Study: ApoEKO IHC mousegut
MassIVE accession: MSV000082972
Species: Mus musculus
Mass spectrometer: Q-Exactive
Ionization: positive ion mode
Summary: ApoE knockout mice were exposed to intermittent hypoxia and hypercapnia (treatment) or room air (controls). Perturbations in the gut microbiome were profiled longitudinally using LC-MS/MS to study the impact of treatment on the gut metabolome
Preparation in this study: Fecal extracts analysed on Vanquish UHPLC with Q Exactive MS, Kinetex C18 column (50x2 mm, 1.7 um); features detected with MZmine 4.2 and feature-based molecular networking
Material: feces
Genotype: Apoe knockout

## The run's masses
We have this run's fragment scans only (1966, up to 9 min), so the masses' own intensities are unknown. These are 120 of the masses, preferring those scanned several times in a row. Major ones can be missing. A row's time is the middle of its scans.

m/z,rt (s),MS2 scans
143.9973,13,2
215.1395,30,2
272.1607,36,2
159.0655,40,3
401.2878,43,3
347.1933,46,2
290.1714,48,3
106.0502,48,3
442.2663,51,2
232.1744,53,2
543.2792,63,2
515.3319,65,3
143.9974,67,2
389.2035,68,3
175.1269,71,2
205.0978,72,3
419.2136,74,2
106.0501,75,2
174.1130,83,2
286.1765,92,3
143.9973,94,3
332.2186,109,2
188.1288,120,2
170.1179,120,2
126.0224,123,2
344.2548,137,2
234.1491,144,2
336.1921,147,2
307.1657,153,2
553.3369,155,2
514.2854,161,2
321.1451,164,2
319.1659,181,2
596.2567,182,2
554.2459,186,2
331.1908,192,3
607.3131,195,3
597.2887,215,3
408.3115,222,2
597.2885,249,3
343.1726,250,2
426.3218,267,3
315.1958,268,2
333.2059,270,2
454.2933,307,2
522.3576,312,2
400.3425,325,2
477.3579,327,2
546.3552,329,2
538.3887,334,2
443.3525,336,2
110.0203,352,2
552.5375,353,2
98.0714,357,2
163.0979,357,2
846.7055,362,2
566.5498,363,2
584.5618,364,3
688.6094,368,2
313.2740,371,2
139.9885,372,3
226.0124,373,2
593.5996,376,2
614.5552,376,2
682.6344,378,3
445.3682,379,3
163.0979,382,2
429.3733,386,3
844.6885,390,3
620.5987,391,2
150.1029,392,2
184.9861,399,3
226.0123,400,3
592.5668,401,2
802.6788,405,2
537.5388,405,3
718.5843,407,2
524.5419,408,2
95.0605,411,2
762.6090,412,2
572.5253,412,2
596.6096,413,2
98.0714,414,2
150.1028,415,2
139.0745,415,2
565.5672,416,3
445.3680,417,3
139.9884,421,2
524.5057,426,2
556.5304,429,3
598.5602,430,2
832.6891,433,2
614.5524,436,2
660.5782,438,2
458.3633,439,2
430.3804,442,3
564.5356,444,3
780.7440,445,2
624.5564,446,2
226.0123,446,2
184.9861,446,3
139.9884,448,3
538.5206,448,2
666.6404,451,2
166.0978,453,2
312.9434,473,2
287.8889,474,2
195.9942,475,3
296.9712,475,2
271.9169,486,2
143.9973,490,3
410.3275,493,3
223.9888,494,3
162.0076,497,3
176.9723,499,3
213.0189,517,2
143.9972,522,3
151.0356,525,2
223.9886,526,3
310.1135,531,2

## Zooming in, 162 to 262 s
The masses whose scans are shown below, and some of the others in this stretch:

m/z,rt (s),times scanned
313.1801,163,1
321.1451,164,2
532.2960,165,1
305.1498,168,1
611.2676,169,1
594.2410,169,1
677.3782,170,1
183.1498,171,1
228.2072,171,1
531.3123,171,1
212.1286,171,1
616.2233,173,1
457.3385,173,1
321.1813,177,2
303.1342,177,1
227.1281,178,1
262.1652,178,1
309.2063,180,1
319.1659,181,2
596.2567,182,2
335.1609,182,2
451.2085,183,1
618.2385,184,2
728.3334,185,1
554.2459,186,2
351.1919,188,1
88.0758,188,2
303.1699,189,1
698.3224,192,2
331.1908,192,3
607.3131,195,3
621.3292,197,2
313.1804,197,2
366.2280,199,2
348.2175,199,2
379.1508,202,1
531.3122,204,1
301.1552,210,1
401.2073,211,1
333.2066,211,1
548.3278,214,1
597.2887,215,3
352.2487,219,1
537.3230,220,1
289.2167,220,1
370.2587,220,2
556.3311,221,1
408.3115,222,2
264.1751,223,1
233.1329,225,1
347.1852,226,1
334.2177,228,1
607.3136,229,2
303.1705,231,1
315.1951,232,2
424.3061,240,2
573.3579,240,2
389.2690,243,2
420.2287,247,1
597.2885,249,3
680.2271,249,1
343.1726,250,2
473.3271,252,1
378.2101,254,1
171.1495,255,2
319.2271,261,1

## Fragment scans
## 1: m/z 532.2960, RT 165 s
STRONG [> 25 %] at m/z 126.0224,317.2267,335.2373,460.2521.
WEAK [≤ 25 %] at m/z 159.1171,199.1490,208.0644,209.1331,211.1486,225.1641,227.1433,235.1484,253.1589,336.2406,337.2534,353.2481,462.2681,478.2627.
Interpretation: Likely formula C26H45NO8S ([M+H]+, ion C26H46NO8S+). (p = 0.94). Likely class: Steroids and steroid derivatives.
Peak assignments: 126.0224 C2H8NO3S+; 159.1171 C12H15+; 199.1490 C15H19+; 208.0644 C7H14NO4S+; 209.1331 C16H17+; 211.1486 C16H19+; 225.1641 C17H21+; 227.1433 C16H19O+; 235.1484 C18H19+; 253.1589 C18H21O+; 317.2267 C24H29+; 335.2373 C24H31O+; 337.2534 C24H33O+; 353.2481 C24H33O2+; 460.2521 C26H38NO4S+; 478.2627 C26H40NO5S+ loss of 3 H2O
Structure candidates for C26H45NO8S [M+H]+, most likely first: CC(CCC(=O)NCCS(=O)(=O)O)C1CCC2(O)C3C(O)CC4CC(O)CC(O)C4(C)C3CCC12C (0.04); CC(CCC(=O)NCCS(=O)(=O)O)C1CCC2C3C(O)C(O)C4CC(O)CCC4(C)C3CC(O)C12C (in silico) (0.03); CC(CCC(=O)NCCS(=O)(=O)O)C1C(O)CC2C3C(O)C(O)C4CC(O)CCC4(C)C3CCC21C (in silico) (0.03); something else (0.90)

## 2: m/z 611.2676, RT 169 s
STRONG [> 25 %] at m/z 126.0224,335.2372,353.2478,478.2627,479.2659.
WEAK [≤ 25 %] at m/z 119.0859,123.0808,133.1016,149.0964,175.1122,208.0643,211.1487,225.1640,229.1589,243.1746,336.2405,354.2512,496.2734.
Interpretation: Likely formula C26H43NO10S2 ([M+NH4]+, ion C26H47N2O10S2+). (p = 0.96). Likely class: Steroids and steroid derivatives.
Peak assignments: 119.0859 C9H11+; 123.0808 C8H11O+; 126.0224 C2H8NO3S+; 133.1016 C10H13+; 149.0964 C10H13O+; 175.1122 C12H15O+; 208.0643 C7H14NO4S+; 211.1487 C16H19+; 225.1640 C17H21+; 229.1589 C16H21O+; 243.1746 C17H23O+
Structure candidates for C26H43NO10S2 [M+NH4]+, most likely first: Taurocholenate sulfate, CC(C=CC(=O)NCCS(=O)(=O)O)C1CCC2C3C(O)CC4CC(OS(=O)(=O)O)CCC4(C)C3CC(O)C12C (0.10); CC(CCC(=O)NCCS(=O)(=O)O)C1CCC2C3C(OS(=O)(=O)O)CC4CC(=O)CCC4(C)C3CC(O)C12C (in silico) (0.07); CC(CCC(=O)NCCS(=O)(=O)O)C1CCC2C3C(O)CC4CC(=O)CCC4(C)C3CC(OS(=O)(=O)O)C12C (in silico) (0.04); something else (0.79)

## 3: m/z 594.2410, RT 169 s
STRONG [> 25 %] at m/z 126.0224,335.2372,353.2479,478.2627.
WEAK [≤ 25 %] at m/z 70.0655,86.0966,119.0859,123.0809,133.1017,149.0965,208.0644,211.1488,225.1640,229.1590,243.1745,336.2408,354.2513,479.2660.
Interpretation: Appears at about the same time as scan 2, and the two masses fit one molecule, C26H43NO10S2, as [M+NH4]+ there and [M+H]+ here. That would make the ion C26H44NO10S2+.
Peak assignments: 70.0655 C4H8N+; 86.0966 C5H12N+; 119.0859 C9H11+; 123.0809 C8H11O+; 126.0224 C2H8NO3S+; 133.1017 C10H13+; 149.0965 C10H13O+; 208.0644 C7H14NO4S+; 211.1488 C16H19+; 225.1640 C17H21+; 229.1590 C16H21O+; 243.1745 C17H23O+; 335.2372 C24H31O+; 353.2479 C24H33O2+
Structure candidates for C26H43NO10S2 [M+H]+, most likely first: CC(CCC(=O)NCCS(=O)(=O)O)C1CCC2C3C(OS(=O)(=O)O)CC4CC(=O)CCC4(C)C3CC(O)C12C (in silico) (0.08); CC(CCC(=O)NCCS(=O)(=O)O)C1CCC2C3C(O)C=C4CC(OS(=O)(=O)O)CCC4(C)C3CC(O)C12C (0.07); CC(CCC(=O)NCCS(=O)(=O)O)C1CCC2C3C(O)CC4CC(=O)CCC4(C)C3CC(OS(=O)(=O)O)C12C (in silico) (0.06); something else (0.79)

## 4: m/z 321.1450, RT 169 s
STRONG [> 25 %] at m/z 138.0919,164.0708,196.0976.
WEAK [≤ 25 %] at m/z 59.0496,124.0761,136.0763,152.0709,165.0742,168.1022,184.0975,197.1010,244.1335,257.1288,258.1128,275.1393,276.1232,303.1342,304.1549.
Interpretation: Ion formula C16H21N2O5+; adduct and structure open. (p = 0.99).
Peak assignments: 59.0496 C3H7O+; 124.0761 C7H10NO+ loss of C9H11NO4; 136.0763 C8H10NO+ loss of C8H11NO4; 138.0919 C8H12NO+ loss of C8H9NO4; 152.0709 C8H10NO2+ loss of C8H11NO3; 164.0708 C9H10NO2+ loss of C7H11NO3; 168.1022 C9H14NO2+ loss of C7H7NO3; 184.0975 C9H14NO3+ loss of C7H7NO2; 196.0976 C10H14NO3+ loss of C6H7NO2; 257.1288 C15H17N2O2+ loss of CH2O2 + H2O; 275.1393 C15H19N2O3+ loss of CH2O2; 303.1342 C16H19N2O4+ loss of H2O

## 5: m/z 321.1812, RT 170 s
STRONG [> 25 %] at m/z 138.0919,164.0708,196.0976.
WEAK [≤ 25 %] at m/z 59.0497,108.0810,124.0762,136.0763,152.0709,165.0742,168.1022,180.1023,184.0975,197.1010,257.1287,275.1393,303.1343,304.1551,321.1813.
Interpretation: Formula only (level 4): ion C17H25N2O4+; adduct uncertain.
Peak assignments: 59.0497 C3H7O+; 108.0810 C7H10N+; 124.0762 C7H10NO+ loss of C10H15NO3; 136.0763 C8H10NO+ loss of C9H15NO3; 138.0919 C8H12NO+ loss of C9H13NO3; 152.0709 C8H10NO2+ loss of C9H15NO2; 164.0708 C9H10NO2+ loss of C8H15NO2; 168.1022 C9H14NO2+ loss of C8H11NO2; 180.1023 C10H14NO2+ loss of C7H11NO2; 184.0975 C9H14NO3+ loss of C8H11NO; 196.0976 C10H14NO3+ loss of C7H11NO; 257.1287 C15H17N2O2+; 275.1393 C15H19N2O3+ loss of C2H6O; 304.1551 C17H22NO4+ loss of NH3; 321.1813 C17H25N2O4+ precursor

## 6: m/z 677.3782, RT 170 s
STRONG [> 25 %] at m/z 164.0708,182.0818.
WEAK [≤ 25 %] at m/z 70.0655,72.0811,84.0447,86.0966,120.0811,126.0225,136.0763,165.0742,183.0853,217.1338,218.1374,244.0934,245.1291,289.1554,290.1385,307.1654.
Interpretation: Small ions: 120.0811 C8H10N+, 86.0966 C5H12N+, 70.0655 C4H8N+.

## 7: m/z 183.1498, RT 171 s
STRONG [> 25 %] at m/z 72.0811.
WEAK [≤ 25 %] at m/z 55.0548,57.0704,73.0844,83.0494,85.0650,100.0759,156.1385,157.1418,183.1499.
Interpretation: Ion formula C10H19N2O+; adduct and structure open. (p = 1.00).
Peak assignments: 57.0704 C4H9+ loss of C6H10N2O; 72.0811 C4H10N+ loss of C6H9NO; 100.0759 C5H10NO+ loss of C5H9N; 156.1385 C9H18NO+ loss of HCN; 183.1499 C10H19N2O+ precursor

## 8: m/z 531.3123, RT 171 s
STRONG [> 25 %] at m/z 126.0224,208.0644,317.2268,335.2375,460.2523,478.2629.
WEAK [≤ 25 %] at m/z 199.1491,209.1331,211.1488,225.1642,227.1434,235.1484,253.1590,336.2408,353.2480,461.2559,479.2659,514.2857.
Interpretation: Likely formula C26H43NO7S ([M+NH4]+, ion C26H47N2O7S+). (p = 0.96). Likely class: Steroids and steroid derivatives.
Peak assignments: 126.0224 C2H8NO3S+; 199.1491 C15H19+; 208.0644 C7H14NO4S+; 211.1488 C16H19+; 225.1642 C17H21+; 227.1434 C16H19O+; 460.2523 C26H38NO4S+; 478.2629 C26H40NO5S+ loss of 2 H2O + NH3; 514.2857 C26H44NO7S+ loss of NH3
Structure candidates for C26H43NO7S [M+NH4]+, most likely first: 7-oxo-taurodeoxycholate, CC(CCC(=O)NCCS(=O)(=O)O)C1CCC2C3C(=O)CC4CC(O)CCC4(C)C3CC(O)C12C (0.44); something else (0.56)

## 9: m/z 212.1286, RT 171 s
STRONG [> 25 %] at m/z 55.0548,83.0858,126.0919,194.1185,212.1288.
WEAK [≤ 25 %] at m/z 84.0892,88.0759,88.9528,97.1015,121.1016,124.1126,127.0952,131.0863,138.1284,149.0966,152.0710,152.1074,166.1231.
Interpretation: Ion formula C11H18NO3+; adduct and structure open. (p = 1.00).
Peak assignments: 55.0548 C4H7+ loss of C7H11NO3; 83.0858 C6H11+ loss of C5H7NO3; 88.0759 C4H10NO+ loss of C7H8O2; 97.1015 C7H13+ loss of C4H5NO3; 121.1016 C9H13+ loss of C2H5NO3; 124.1126 C8H14N+ loss of C3H4O3; 126.0919 C7H12NO+ loss of C4H6O2; 131.0863 C10H11+; 138.1284 C9H16N+ loss of C2H2O3; 149.0966 C10H13O+ loss of CH5NO2; 152.0710 C8H10NO2+ loss of C3H8O; 152.1074 C9H14NO+ loss of C2H4O2; 166.1231 C10H16NO+ loss of CH2O2; 194.1185 C11H16NO2+ loss of H2O; 212.1288 C11H18NO3+ precursor

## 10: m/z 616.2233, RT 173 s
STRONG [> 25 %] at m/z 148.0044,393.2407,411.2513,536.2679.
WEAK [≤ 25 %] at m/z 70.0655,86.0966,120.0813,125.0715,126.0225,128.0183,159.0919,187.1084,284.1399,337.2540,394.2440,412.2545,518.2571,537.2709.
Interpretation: Comes out with scan 2, and the two masses fit one molecule, C26H43NO10S2, as [M+NH4]+ there and [M+Na]+ here. The ion is then C26H43NNaO10S2+.
Peak assignments: 70.0655 C4H8N+; 86.0966 C5H12N+; 120.0813 C8H10N+; 126.0225 C2H8NO3S+; 128.0183 CH6NO6+; 148.0044 C2H7NNaO3S+; 411.2513 C24H36NaO4+; 518.2571 C26H41NNaO6S+ loss of H2O4S; 536.2679 C26H43NNaO7S+ loss of SO3

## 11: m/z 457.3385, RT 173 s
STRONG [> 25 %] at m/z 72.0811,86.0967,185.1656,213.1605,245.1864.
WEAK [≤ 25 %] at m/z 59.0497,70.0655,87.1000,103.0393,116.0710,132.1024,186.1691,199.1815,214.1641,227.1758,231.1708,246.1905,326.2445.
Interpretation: Likely formula C23H44N4O5 ([M+H]+, ion C23H45N4O5+). (p = 0.99).
Peak assignments: 59.0497 C3H7O+; 72.0811 C4H10N+; 86.0967 C5H12N+; 103.0393 C4H7O3+; 116.0710 C5H10NO2+; 185.1656 C10H21N2O+; 199.1815 C11H23N2O+; 213.1605 C11H21N2O2+; 227.1758 C12H23N2O2+; 231.1708 C11H23N2O3+; 245.1864 C12H25N2O3+; 326.2445 C17H32N3O3+ loss of C6H13NO2

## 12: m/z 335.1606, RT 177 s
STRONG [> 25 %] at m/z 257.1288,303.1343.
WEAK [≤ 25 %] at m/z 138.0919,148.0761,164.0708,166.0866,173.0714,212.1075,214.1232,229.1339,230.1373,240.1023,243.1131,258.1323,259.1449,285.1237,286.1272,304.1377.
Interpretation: Likely formula C17H22N2O5 ([M+H]+, ion C17H23N2O5+). (p = 0.98).
Peak assignments: 166.0866 C9H12NO2+ loss of C8H11NO3; 229.1339 C14H17N2O+ loss of C3H6O4; 257.1288 C15H17N2O2+ loss of C2H6O3; 259.1449 C15H19N2O2+ loss of C2H4O3; 285.1237 C16H17N2O3+; 303.1343 C16H19N2O4+ loss of CH4O

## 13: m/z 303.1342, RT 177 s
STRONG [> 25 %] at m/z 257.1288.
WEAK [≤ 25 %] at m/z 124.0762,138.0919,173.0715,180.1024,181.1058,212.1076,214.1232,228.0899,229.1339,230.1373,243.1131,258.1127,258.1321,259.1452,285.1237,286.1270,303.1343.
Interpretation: Ion formula C16H19N2O4+; adduct and structure open. (p = 0.99).
Peak assignments: 124.0762 C7H10NO+ loss of C9H9NO3; 180.1024 C10H14NO2+ loss of C6H5NO2; 229.1339 C14H17N2O+ loss of C2H2O3; 257.1288 C15H17N2O2+ loss of CH2O2; 258.1127 C15H16NO3+ loss of CH3NO; 285.1237 C16H17N2O3+ loss of H2O; 303.1343 C16H19N2O4+ precursor

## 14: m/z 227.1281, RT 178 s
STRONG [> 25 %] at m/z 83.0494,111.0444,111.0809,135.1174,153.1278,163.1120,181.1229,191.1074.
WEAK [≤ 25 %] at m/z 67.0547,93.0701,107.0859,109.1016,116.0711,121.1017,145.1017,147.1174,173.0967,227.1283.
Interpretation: Formula only (level 4): ion C12H19O4+; adduct uncertain.
Peak assignments: 67.0547 C5H7+ loss of C7H12O4; 83.0494 C5H7O+ loss of C7H12O3; 93.0701 C7H9+ loss of C5H10O4; 107.0859 C8H11+ loss of C4H8O4; 109.1016 C8H13+ loss of C4H6O4; 111.0444 C6H7O2+ loss of C6H12O2; 111.0809 C7H11O+ loss of C5H8O3; 121.1017 C9H13+ loss of C3H6O4; 135.1174 C10H15+ loss of C2H4O4; 145.1017 C11H13+; 147.1174 C11H15+ loss of CH4O4; 153.1278 C10H17O+ loss of C2H2O3; 163.1120 C11H15O+ loss of CH2O2 + H2O; 173.0967 C12H13O+ loss of 3 H2O; 181.1229 C11H17O2+ loss of CH2O2; 191.1074 C12H15O2+ loss of 2 H2O; 227.1283 C12H19O4+ precursor

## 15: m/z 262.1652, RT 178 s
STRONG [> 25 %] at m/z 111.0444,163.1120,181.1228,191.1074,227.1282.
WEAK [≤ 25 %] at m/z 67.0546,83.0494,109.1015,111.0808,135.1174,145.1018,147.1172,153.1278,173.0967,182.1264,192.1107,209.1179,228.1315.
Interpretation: Likely formula C12H20O5 ([M+NH4]+, ion C12H24NO5+). (p = 0.99).
Peak assignments: 67.0546 C5H7+ loss of C7H17NO5; 83.0494 C5H7O+ loss of C7H17NO4; 109.1015 C8H13+ loss of C4H11NO5; 111.0444 C6H7O2+; 111.0808 C7H11O+ loss of C5H13NO4; 135.1174 C10H15+; 145.1018 C11H13+; 147.1172 C11H15+; 153.1278 C10H17O+ loss of C2H7NO4; 163.1120 C11H15O+; 173.0967 C12H13O+; 181.1228 C11H17O2+; 191.1074 C12H15O2+; 209.1179 C12H17O3+ loss of 2 H2O + NH3; 227.1282 C12H19O4+ loss of H2O + NH3

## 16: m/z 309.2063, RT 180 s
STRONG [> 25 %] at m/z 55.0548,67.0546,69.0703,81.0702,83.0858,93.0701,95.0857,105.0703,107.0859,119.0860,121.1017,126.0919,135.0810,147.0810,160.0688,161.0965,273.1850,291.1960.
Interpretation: Ion formula C18H29O4+; adduct and structure open. (p = 1.00).
Peak assignments: 55.0548 C4H7+; 67.0546 C5H7+; 69.0703 C5H9+; 81.0702 C6H9+; 83.0858 C6H11+; 93.0701 C7H9+; 95.0857 C7H11+; 105.0703 C8H9+; 107.0859 C8H11+; 119.0860 C9H11+ loss of C9H18O4; 121.1017 C9H13+ loss of C9H16O4; 135.0810 C9H11O+ loss of C9H18O3; 147.0810 C10H11O+ loss of C8H18O3; 161.0965 C11H13O+ loss of C7H16O3; 273.1850 C18H25O2+ loss of 2 H2O; 291.1960 C18H27O3+ loss of H2O

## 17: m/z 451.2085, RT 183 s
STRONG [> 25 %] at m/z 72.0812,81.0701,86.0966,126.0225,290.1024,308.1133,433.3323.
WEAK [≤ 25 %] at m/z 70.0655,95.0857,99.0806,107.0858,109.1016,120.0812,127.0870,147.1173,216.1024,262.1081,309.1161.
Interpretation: Best ion formula, uncertain: C22H31N2O8+. This scan alone may not settle the call. (p = 0.81).
Peak assignments: 70.0655 C4H8N+; 72.0812 C4H10N+; 81.0701 C6H9+; 86.0966 C5H12N+; 95.0857 C7H11+; 99.0806 C6H11O+; 107.0858 C8H11+; 109.1016 C8H13+; 120.0812 C8H10N+; 127.0870 C6H11N2O+; 147.1173 C11H15+; 216.1024 C13H14NO2+; 262.1081 C14H16NO4+ loss of C8H15NO4; 290.1024 C15H16NO5+ loss of C7H15NO3; 308.1133 C15H18NO6+ loss of C7H13NO2

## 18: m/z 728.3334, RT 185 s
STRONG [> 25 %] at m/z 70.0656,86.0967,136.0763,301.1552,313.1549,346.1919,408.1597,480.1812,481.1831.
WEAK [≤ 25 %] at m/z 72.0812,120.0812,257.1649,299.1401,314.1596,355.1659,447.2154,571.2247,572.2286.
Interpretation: Small ions: 136.0763 C8H10NO+, 120.0812 C8H10N+, 86.0967 C5H12N+, 72.0812 C4H10N+, 70.0656 C4H8N+.

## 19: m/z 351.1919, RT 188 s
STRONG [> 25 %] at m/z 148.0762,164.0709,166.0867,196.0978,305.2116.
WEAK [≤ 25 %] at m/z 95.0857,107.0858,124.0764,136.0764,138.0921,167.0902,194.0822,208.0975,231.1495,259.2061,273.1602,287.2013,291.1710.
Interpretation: Best ion formula, uncertain: C18H27N2O5+. (p = 0.69).
Peak assignments: 95.0857 C7H11+; 107.0858 C8H11+; 124.0764 C7H10NO+; 136.0764 C8H10NO+; 138.0921 C8H12NO+; 148.0762 C9H10NO+; 164.0709 C9H10NO2+ loss of C9H17NO3; 166.0867 C9H12NO2+ loss of C9H15NO3; 194.0822 C10H12NO3+ loss of C8H15NO2; 196.0978 C10H14NO3+ loss of C8H13NO2; 208.0975 C11H14NO3+ loss of C7H13NO2; 231.1495 C14H19N2O+ loss of C4H8O4; 273.1602 C16H21N2O2+ loss of C2H6O3; 291.1710 C16H23N2O3+ loss of C2H4O2

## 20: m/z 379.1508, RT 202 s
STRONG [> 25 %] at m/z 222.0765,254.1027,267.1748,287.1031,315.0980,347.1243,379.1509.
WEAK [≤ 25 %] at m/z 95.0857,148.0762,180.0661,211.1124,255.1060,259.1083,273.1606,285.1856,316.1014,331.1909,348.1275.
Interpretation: Candidate ion formulas, none certain: C18H23N2O7+ 0.69. If right, neutral C18H22N2O7, [M+H]+. Assuming C18H23N2O7+: fragments: 347.1243 C17H19N2O6+, 315.0980 C16H15N2O5+, 287.1031 C15H15N2O4+, 273.1606 C16H21N2O2+, 259.1083 C14H15N2O3+, 254.1027 C12H16NO5+, 222.0765 C11H12NO4+, 211.1124 C15H15O+, 180.0661 C9H10NO3+, 148.0762 C9H10NO+, 95.0857 C7H11+. Precursor loses CH4O to 347.1243.

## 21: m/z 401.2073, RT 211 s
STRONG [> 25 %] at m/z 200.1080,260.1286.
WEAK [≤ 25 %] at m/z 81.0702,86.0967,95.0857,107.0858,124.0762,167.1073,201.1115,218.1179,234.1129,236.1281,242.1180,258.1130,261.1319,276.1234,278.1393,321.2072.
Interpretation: Best ion formula, uncertain: C22H29N2O5+. (p = 0.54).
Peak assignments: 81.0702 C6H9+; 86.0967 C5H12N+; 95.0857 C7H11+; 107.0858 C8H11+; 124.0762 C7H10NO+; 167.1073 C10H15O2+; 200.1080 C13H14NO+; 218.1179 C13H16NO2+ loss of C9H13NO3; 234.1129 C13H16NO3+ loss of C9H13NO2; 236.1281 C13H18NO3+ loss of C9H11NO2; 242.1180 C15H16NO2+ loss of C7H13NO3; 258.1130 C15H16NO3+ loss of C7H13NO2; 260.1286 C15H18NO3+ loss of C7H11NO2; 276.1234 C15H18NO4+ loss of C7H11NO; 278.1393 C15H20NO4+ loss of C7H9NO

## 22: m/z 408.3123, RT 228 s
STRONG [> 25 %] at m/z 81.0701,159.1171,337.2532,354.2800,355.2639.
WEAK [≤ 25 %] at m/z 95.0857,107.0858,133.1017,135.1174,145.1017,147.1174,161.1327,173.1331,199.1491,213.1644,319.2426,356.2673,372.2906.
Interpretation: Ion formula C24H42NO4+; adduct and structure open. (p = 1.00). Likely class: Steroids and steroid derivatives.
Peak assignments: 81.0701 C6H9+; 95.0857 C7H11+; 107.0858 C8H11+; 133.1017 C10H13+; 135.1174 C10H15+; 145.1017 C11H13+; 147.1174 C11H15+; 159.1171 C12H15+; 161.1327 C12H17+; 173.1331 C13H17+; 199.1491 C15H19+; 213.1644 C16H21+; 319.2426 C24H31+; 337.2532 C24H33O+; 354.2800 C24H36NO+ loss of 3 H2O; 355.2639 C24H35O2+ loss of 2 H2O + NH3; 372.2906 C24H38NO2+ loss of 2 H2O
Structure candidates, most likely first: Apocholic acid, CC(CCC(=O)O)C1CCC2=C3CCC4CC(O)CCC4(C)C3CC(O)C21C as [M+NH4]+ (0.16); 3a,7k-chenodeoxy-cholic-acid, CC(CCC(=O)O)C1CCC2C3C(=O)CC4CC(O)CCC4(C)C3CCC12C as [M+NH4]+ (0.12); CC(CCC(N)=O)C1CCC2C3C(O)CC4CC(O)CCC4(C)C3CC(O)C12C as [M+H]+ (0.09); something else (0.63)

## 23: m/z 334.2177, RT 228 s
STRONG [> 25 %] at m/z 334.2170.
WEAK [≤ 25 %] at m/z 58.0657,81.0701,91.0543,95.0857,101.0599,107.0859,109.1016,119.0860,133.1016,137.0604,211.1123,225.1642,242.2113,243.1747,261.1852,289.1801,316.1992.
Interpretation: Small ions: 133.1016 C10H13+, 119.0860 C9H11+, 109.1016 C8H13+, 107.0859 C8H11+, 101.0599 C5H9O2+, 95.0857 C7H11+, 91.0543 C7H7+, 81.0701 C6H9+, 58.0657 C3H8N+.

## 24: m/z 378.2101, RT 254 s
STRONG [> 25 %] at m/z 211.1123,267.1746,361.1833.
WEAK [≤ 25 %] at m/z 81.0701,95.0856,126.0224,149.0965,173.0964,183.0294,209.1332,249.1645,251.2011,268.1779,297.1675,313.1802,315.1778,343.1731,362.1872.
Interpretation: Likely formula C21H28O3S ([M+NH4]+, ion C21H32NO3S+). (p = 0.70).
Peak assignments: 81.0701 C6H9+; 95.0856 C7H11+; 149.0965 C10H13O+; 173.0964 C12H13O+; 209.1332 C16H17+; 211.1123 C15H15O+; 249.1645 C19H21+; 251.2011 C16H27O2+ loss of C5H5NOS; 267.1746 C19H23O+; 297.1675 C20H25S+; 313.1802 C20H25O3+; 315.1778 C20H27OS+ loss of CH5NO2; 343.1731 C21H27O2S+ loss of H2O + NH3; 361.1833 C21H29O3S+ loss of NH3

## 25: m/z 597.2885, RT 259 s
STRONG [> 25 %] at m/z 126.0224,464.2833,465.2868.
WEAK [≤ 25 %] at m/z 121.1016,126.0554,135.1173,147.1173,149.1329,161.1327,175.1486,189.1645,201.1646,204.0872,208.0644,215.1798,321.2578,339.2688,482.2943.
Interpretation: Taurochenodeoxycholic acid 3-sulfate, CC(CCC(=O)NCCS(=O)(=O)O)C1CCC2C3C(O)CC4CC(OS(=O)(=O)O)CCC4(C)C3CCC12C or a close isomer (C26H45NO9S2, [M+NH4]+). (p = 0.91). Likely class: Steroids and steroid derivatives.
Peak assignments: 121.1016 C9H13+; 126.0224 C2H8NO3S+; 126.0554 C6H8NO2+; 135.1173 C10H15+; 147.1173 C11H15+; 149.1329 C11H17+; 161.1327 C12H17+; 175.1486 C13H19+; 189.1645 C14H21+; 201.1646 C15H21+; 208.0644 C7H14NO4S+; 215.1798 C16H23+; 339.2688 C24H35O+
Structure candidates for C26H45NO9S2 [M+NH4]+, most likely first: Taurochenodeoxycholic acid 3-sulfate, CC(CCC(=O)NCCS(=O)(=O)O)C1CCC2C3C(O)CC4CC(OS(=O)(=O)O)CCC4(C)C3CCC12C (0.38); Taurochenodeoxycholic acid 7-sulfate, CC(CCC(=O)NCCS(=O)(=O)O)C1CCC2C3C(OS(=O)(=O)O)CC4CC(O)CCC4(C)C3CCC12C (0.12); taurodeoxycholic acid 3-sulfate, CC(CCC(=O)NCCS(=O)(=O)O)C1CCC2C3CCC4CC(OS(=O)(=O)O)CCC4(C)C3CC(O)C12C (0.09); something else (0.41)

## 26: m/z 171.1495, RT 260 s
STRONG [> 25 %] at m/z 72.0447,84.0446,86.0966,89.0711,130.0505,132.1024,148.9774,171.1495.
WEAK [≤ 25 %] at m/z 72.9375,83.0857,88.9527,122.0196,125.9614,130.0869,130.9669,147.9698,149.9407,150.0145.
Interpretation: Likely formula C9H18N2O ([M+H]+, ion C9H19N2O+). This scan alone may not settle the call. (p = 0.85).
Peak assignments: 72.0447 C3H6NO+ loss of C6H13N; 83.0857 C6H11+ loss of C3H8N2O; 84.0446 C4H6NO+ loss of C5H13N; 86.0966 C5H12N+ loss of C4H7NO; 89.0711 C3H9N2O+ loss of C6H10; 171.1495 C9H19N2O+ precursor

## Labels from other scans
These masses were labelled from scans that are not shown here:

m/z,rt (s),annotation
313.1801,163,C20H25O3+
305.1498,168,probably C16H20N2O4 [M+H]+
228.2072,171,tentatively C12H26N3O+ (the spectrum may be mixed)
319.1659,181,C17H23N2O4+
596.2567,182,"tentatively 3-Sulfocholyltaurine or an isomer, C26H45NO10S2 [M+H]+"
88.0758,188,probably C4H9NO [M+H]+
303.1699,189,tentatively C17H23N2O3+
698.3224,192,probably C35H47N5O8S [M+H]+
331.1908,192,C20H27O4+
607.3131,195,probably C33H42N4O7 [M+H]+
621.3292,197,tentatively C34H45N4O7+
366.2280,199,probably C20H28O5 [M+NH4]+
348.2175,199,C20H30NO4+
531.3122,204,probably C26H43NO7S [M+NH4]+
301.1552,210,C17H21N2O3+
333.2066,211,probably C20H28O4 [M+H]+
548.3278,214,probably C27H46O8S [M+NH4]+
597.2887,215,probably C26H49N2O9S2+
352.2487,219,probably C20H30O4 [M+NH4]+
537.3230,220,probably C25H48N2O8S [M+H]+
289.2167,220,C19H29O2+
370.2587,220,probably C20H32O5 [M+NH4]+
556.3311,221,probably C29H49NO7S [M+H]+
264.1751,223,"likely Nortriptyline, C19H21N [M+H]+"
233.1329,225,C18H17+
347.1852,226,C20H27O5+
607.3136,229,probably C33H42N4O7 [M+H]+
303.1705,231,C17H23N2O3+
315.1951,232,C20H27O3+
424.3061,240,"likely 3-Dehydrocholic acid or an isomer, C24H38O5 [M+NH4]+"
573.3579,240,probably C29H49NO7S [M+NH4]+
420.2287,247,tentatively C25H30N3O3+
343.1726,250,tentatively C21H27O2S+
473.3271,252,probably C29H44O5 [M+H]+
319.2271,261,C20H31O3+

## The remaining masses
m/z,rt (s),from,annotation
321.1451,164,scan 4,C16H21N2O5+
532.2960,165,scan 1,probably C26H45NO8S [M+H]+
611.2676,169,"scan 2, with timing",probably [M+NH4]+ of the molecule that gives 594.2410 (C26H43NO10S2)
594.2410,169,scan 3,probably C26H43NO10S2 [M+H]+
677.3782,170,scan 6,no label
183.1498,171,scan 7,C10H19N2O+
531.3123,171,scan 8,probably C26H43NO7S [M+NH4]+
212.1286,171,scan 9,C11H18NO3+
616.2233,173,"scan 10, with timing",probably [M+Na]+ of the molecule that gives 594.2410 (C26H43NO10S2)
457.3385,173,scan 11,probably C23H44N4O5 [M+H]+
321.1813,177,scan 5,C17H25N2O4+
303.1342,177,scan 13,C16H19N2O4+
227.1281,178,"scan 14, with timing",probably [M+H-H2O]+ of the molecule that gives 262.1652 (C12H20O5)
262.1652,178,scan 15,probably C12H20O5 [M+NH4]+
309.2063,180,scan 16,C18H29O4+
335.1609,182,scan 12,probably C17H22N2O5 [M+H]+
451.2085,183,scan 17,tentatively C22H31N2O8+
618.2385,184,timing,probably [M+Na]+ of the molecule that gives 596.2567 (tentatively 3-Sulfocholyltaurine or an isomer)
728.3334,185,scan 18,no label
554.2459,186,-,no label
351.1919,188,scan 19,tentatively C18H27N2O5+
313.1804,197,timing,probably [M+H-2H2O]+ of the molecule that gives 366.2280 (C20H28O5)
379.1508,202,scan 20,no label
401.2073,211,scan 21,tentatively C22H29N2O5+
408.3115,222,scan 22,C24H42NO4+
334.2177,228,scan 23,no label
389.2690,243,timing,probably [M+H-H2O]+ of the molecule that gives 424.3061 (likely 3-Dehydrocholic acid or an isomer)
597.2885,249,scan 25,"Taurochenodeoxycholic acid 3-sulfate or an isomer, C26H45NO9S2 [M+NH4]+"
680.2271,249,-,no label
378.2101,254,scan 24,probably C21H28O3S [M+NH4]+
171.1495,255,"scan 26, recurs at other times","probably C9H18N2O [M+H]+ (perhaps background, or a peak's tail)"

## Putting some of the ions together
- At 169 s, 3 masses probably come from one molecule, C26H43NO10S2: 594.2410 [M+H]+, 616.2233 [M+Na]+ and 611.2676 [M+NH4]+.
- At 178 s, 2 masses probably come from one molecule, C12H20O5: 262.1652 [M+NH4]+ and 227.1281 [M+H-H2O]+.
- At 182 s, 2 masses probably come from one molecule, tentatively 3-Sulfocholyltaurine or an isomer (C26H45NO10S2): 596.2567 [M+H]+ and 618.2385 [M+Na]+.
- At 199 s, 2 masses probably come from one molecule, C20H28O5: 366.2280 [M+NH4]+ and 313.1804 [M+H-2H2O]+.
- At 240 s, 2 masses probably come from one molecule, likely 3-Dehydrocholic acid or an isomer (C24H38O5): 424.3061 [M+NH4]+ and 389.2690 [M+H-H2O]+.